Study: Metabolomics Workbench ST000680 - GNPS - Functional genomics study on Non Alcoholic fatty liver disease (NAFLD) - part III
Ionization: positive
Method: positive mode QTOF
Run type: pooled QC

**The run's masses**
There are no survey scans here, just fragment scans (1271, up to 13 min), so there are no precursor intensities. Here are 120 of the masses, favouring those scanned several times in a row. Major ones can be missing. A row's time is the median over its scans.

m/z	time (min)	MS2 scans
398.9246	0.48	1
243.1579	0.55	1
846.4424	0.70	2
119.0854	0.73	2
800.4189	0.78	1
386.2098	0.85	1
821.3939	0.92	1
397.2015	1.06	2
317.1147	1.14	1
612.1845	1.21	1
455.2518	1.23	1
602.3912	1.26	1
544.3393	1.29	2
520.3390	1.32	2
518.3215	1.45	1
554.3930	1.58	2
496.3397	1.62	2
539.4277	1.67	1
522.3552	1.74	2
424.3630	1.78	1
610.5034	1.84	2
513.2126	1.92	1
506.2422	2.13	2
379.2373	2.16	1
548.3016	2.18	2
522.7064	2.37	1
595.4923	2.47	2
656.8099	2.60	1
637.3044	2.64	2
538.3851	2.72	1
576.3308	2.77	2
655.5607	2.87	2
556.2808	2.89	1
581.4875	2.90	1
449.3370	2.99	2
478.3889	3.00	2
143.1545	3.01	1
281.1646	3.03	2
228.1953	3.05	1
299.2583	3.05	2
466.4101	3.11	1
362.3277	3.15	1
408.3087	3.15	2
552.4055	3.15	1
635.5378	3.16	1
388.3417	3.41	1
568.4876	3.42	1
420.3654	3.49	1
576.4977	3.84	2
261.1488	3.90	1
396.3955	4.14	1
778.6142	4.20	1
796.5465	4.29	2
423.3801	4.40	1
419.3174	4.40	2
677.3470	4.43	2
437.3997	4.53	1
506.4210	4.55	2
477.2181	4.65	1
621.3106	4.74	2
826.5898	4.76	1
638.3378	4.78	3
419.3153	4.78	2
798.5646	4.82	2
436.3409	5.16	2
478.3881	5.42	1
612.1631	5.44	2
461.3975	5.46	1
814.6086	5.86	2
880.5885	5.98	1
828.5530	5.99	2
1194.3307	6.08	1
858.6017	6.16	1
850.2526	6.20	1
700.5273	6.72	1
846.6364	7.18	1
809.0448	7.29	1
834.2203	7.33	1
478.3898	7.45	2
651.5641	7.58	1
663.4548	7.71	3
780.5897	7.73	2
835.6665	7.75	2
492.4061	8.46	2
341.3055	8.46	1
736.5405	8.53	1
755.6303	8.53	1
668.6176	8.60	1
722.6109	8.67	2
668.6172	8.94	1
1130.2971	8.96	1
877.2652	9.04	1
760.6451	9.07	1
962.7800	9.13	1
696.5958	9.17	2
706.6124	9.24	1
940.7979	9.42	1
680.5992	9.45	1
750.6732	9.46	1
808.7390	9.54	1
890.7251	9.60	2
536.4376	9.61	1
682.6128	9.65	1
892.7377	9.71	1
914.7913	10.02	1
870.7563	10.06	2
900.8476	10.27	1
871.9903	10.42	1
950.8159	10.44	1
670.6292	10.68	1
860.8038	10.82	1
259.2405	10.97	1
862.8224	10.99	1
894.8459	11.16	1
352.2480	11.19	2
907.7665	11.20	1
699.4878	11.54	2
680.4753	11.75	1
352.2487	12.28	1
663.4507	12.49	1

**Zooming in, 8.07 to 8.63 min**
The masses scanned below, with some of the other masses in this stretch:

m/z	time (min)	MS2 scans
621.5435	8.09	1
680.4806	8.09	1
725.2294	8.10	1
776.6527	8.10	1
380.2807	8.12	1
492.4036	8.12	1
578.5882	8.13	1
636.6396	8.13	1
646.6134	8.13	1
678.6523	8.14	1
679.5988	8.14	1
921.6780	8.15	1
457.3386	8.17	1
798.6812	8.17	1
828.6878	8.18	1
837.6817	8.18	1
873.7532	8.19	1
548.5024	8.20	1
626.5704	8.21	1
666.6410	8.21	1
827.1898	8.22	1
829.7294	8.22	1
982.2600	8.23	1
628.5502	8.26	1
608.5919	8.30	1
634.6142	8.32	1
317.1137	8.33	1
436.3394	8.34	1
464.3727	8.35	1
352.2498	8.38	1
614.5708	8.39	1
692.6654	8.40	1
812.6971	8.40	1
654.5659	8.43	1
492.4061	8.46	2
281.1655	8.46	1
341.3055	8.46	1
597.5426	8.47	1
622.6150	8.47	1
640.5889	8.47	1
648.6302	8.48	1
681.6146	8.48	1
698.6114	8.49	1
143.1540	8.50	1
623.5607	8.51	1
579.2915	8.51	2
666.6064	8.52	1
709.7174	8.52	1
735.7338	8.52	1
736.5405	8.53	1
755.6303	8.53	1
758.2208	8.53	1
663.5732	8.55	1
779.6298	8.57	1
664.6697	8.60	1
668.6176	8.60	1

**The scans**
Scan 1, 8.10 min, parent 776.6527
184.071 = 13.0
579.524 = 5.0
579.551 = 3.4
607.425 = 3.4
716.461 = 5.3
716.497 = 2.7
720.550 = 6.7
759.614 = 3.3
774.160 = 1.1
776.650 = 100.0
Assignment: Best ion formula, uncertain: C44H91NO7P+.

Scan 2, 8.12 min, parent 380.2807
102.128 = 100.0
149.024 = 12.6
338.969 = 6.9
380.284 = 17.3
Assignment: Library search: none. Candidate ion formulas, none certain: C22H38NO4+ 0.54. The first would be C22H37NO4 as [M+H]+. Assuming C22H38NO4+: fragment formulas: 149.024 C8H5O3+, 102.128 C6H16N+.

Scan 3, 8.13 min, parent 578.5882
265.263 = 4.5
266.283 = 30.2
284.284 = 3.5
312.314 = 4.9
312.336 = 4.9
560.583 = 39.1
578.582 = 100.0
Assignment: Ion formula C38H76NO2+; adduct and structure open. A better scan would help confirm this.

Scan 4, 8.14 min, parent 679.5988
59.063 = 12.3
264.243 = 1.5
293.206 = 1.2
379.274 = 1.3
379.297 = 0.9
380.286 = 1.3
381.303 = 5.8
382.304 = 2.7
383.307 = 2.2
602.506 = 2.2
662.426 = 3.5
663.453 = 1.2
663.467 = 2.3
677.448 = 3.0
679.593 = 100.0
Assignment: Best ion formula, uncertain: C41H79N2O5+. This ion alone may not settle the call.

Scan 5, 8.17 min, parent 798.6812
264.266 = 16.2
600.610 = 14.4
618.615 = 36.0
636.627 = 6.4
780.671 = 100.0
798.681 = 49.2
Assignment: Ion C47H92NO8+, likely [M+H]+ of C47H91NO8; structure open. Likely class: Sphingolipids.
Peaks:
798.681: C47H92NO8+ precursor
780.671: C47H90NO7+
636.627: C41H82NO3+
618.615: C41H80NO2+
600.610: C41H78NO+

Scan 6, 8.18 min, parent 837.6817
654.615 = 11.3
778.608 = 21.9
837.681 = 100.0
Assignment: [M+Na]+ of SM 42:1;O2, C47H95N2O6P.
Peaks:
837.681: C47H95N2NaO6P+ precursor
778.608: C44H86NNaO6P+

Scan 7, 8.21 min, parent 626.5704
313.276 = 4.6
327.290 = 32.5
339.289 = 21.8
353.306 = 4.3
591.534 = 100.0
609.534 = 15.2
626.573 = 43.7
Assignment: [M+NH4]+ of DG 17:0_18:1, C38H72O5 (rule-based lipid annotation).
Peaks:
626.573: C38H76NO5+ precursor
591.534: C38H71O4+
353.306: C22H41O3+
339.289: C21H39O3+
327.290: C20H39O3+

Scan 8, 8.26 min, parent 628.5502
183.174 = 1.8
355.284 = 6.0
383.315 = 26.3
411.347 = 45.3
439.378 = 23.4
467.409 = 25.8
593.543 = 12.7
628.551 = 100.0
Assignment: Lipid: TG 34:0 (C37H70O6, [M+NH4]+).
Peaks:
628.551: C37H74NO6+ precursor
467.409: C29H55O4+
439.378: C27H51O4+
411.347: C25H47O4+
383.315: C23H43O4+
355.284: C21H39O4+
183.174: C12H23O+

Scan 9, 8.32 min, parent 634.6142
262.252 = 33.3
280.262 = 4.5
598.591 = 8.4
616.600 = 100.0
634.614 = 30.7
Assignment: Ion C41H80NO3+, likely [M+H]+ of C41H79NO3; structure open.
Peaks:
634.614: C41H80NO3+ precursor
616.600: C41H78NO2+
598.591: C41H76NO+
280.262: C18H34NO+
262.252: C18H32N+

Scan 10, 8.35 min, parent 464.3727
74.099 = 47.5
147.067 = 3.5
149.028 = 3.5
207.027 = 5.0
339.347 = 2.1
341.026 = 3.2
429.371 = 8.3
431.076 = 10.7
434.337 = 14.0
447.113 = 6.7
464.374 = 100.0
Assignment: Best ion formula, uncertain: C28H50NO4+. A better scan would help confirm this.

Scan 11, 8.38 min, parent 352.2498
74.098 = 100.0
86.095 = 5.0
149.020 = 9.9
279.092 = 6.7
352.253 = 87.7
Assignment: Best ion formula, uncertain: C20H34NO4+. A better scan would help confirm this.

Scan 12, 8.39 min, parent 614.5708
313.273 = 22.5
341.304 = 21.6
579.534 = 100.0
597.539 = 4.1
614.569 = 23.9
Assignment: Level 3: DG 16:0_18:0 | C37H72O5 | [M+NH4]+.
Peaks:
614.569: C37H76NO5+ precursor
579.534: C37H71O4+
341.304: C21H41O3+
313.273: C19H37O3+

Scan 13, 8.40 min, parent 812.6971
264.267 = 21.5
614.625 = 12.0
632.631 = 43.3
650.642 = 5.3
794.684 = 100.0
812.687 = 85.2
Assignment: Tentative: HexCer 18:1;O2/24:0 (C48H93NO8, [M+H]+). Double-bond positions are not determined. (hexosylceramide).
Peaks:
812.687: C48H94NO8+ precursor
794.684: C48H92NO7+
632.631: C42H82NO2+
614.625: C42H80NO+
264.267: C18H34N+

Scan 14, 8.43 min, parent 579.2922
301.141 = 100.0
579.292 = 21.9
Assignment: Best ion formula, uncertain: C32H44NaO8+. A better scan would help confirm this.

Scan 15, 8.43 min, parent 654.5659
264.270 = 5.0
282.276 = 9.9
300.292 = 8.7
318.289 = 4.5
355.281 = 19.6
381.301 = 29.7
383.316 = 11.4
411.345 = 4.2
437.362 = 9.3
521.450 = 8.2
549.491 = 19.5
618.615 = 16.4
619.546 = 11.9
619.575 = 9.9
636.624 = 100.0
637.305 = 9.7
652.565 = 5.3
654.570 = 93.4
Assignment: Ion formula C39H76NO6+; adduct and structure open. A better scan would help confirm this.

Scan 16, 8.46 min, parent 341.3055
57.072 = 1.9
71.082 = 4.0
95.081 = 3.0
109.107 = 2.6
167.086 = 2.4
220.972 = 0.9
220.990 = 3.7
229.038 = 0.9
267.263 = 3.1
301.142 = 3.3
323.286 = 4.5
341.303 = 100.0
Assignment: Best ion formula, uncertain: C21H41O3+.

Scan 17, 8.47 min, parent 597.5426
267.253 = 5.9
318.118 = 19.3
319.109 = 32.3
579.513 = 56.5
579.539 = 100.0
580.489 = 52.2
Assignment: Comes out with scan 12, and the two masses fit one molecule, C37H72O5, as [M+NH4]+ there and [M+H]+ here. So this ion is probably C37H73O5+.

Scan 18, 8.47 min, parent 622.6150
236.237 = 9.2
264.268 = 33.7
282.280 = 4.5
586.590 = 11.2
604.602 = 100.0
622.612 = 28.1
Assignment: ceramide; Cer 18:1;O2/22:0; C40H79NO3; [M+H]+.
Peaks:
622.612: C40H80NO3+ precursor
604.602: C40H78NO2+
586.590: C40H76NO+
282.280: C18H36NO+
264.268: C18H34N+
236.237: C16H30N+

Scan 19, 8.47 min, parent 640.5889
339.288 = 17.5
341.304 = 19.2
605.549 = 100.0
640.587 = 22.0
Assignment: Ion C39H78NO5+, likely [M+NH4]+ of C39H74O5; structure open. Likely class: Glycerolipids.
Peaks:
640.587: C39H78NO5+ precursor
605.549: C39H73O4+
341.304: C21H41O3+
339.288: C21H39O3+

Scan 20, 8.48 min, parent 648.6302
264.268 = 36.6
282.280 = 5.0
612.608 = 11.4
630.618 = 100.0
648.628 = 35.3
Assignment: Lipid: Cer 18:1;O2/24:1 (C42H81NO3, [M+H]+).
Peaks:
648.628: C42H82NO3+ precursor
630.618: C42H80NO2+
612.608: C42H78NO+
282.280: C18H36NO+
264.268: C18H34N+

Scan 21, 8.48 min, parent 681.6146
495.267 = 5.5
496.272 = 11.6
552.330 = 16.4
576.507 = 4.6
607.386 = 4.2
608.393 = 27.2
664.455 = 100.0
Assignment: Ion formula C41H81N2O5+; adduct and structure open. This ion alone may not settle the call. Some main peaks are unassigned, so the spectrum may be mixed.

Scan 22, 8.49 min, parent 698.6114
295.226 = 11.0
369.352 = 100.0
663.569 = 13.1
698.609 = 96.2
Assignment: Ion C45H80NO4+, likely [M+NH4]+ of C45H76O4; structure open. Likely class: Steroids and steroid derivatives.
Peaks:
698.609: C45H80NO4+ precursor
663.569: C45H75O3+
369.352: C27H45+
295.226: C18H31O3+

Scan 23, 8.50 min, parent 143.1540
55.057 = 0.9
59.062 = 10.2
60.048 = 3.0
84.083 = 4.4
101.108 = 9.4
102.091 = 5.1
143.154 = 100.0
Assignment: Best ion formula, uncertain: C8H19N2+. This spectrum alone may not be enough to confirm it.

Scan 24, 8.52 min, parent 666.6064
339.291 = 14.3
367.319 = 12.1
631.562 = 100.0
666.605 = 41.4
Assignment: Best ion formula, uncertain: C41H80NO5+.
Peaks:
666.605: C41H80NO5+ precursor
631.562: C41H75O4+
367.319: C23H43O3+
339.291: C21H39O3+

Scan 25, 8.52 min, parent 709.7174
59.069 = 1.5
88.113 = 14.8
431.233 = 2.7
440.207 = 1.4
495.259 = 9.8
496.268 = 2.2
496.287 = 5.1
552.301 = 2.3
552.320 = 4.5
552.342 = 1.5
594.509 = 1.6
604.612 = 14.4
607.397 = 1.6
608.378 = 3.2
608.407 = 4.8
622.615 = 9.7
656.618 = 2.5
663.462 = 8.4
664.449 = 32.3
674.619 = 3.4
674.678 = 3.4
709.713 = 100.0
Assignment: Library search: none. No formula scored well. Neutral losses: H2O + NH3 to 674.678. Small ions: 88.113 C5H14N+.

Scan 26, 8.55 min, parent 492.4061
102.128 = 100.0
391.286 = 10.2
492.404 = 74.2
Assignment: Best ion formula, uncertain: C30H54NO4+.
Peaks:
492.404: C30H54NO4+ precursor
391.286: C24H39O4+

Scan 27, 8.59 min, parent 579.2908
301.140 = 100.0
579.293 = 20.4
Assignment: Best ion formula, uncertain: C32H44NaO8+. A better scan would help confirm this.
Peaks:
579.293: C32H44NaO8+ precursor
301.140: C16H22NaO4+

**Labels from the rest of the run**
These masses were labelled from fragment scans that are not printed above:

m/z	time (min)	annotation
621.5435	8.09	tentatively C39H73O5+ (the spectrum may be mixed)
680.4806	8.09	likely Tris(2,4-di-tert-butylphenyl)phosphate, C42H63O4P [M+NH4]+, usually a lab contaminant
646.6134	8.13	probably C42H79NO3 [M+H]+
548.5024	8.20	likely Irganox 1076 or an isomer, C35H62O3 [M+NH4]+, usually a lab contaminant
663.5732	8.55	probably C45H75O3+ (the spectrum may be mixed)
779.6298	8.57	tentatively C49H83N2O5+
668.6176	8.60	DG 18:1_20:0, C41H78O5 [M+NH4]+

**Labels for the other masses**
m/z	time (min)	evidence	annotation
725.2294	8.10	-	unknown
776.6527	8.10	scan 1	tentatively C44H91NO7P+
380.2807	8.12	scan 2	unknown
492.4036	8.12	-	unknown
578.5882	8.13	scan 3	probably C38H76NO2+
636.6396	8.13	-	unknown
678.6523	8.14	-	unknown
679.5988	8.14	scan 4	tentatively C41H79N2O5+
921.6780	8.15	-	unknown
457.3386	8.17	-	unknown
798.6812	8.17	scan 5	probably C47H91NO8 [M+H]+
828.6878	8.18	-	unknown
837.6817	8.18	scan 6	SM 42:1;O2, C47H95N2O6P [M+Na]+
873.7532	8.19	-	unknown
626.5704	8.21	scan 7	DG 17:0_18:1, C38H72O5 [M+NH4]+
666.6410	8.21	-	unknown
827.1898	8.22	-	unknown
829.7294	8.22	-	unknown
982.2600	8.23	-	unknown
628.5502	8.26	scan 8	TG 34:0, C37H70O6 [M+NH4]+
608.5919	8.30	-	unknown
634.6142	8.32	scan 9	probably C41H79NO3 [M+H]+
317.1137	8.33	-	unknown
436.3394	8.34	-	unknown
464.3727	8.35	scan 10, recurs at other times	tentatively C28H50NO4+ (perhaps background, or a peak's tail)
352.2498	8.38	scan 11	tentatively C20H34NO4+
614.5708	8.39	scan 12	DG 16:0_18:0, C37H72O5 [M+NH4]+
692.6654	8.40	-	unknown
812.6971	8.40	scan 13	tentatively HexCer 18:1;O2/24:0 or an isomer, C48H93NO8 [M+H]+
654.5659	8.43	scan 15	probably C39H76NO6+
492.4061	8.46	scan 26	tentatively C30H54NO4+
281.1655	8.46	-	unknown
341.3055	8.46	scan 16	tentatively C21H41O3+
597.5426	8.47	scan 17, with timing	probably [M+H]+ of the molecule that gives 614.5708 (DG 16:0_18:0)
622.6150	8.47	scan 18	Cer 18:1;O2/22:0, C40H79NO3 [M+H]+
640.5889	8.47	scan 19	probably C39H74O5 [M+NH4]+
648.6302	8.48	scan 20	Cer 18:1;O2/24:1, C42H81NO3 [M+H]+
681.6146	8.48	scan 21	probably C41H81N2O5+ (the spectrum may be mixed)
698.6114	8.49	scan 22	probably C45H76O4 [M+NH4]+
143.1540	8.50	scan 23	tentatively C8H19N2+
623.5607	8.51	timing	probably [M+H]+ of the molecule that gives 640.5889 (C39H74O5)
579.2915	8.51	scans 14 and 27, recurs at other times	tentatively C32H44NaO8+ (perhaps background, or a peak's tail)
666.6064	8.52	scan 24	tentatively C41H80NO5+
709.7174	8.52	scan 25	unknown
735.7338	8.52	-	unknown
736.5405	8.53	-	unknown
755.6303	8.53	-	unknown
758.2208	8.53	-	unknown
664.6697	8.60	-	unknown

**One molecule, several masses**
- At 8.39 min, 2 masses probably come from one molecule, DG 16:0_18:0 (C37H72O5): 614.5708 [M+NH4]+ and 597.5426 [M+H]+.
- At 8.47 min, 2 masses probably come from one molecule, C39H74O5: 640.5889 [M+NH4]+ and 623.5607 [M+H]+.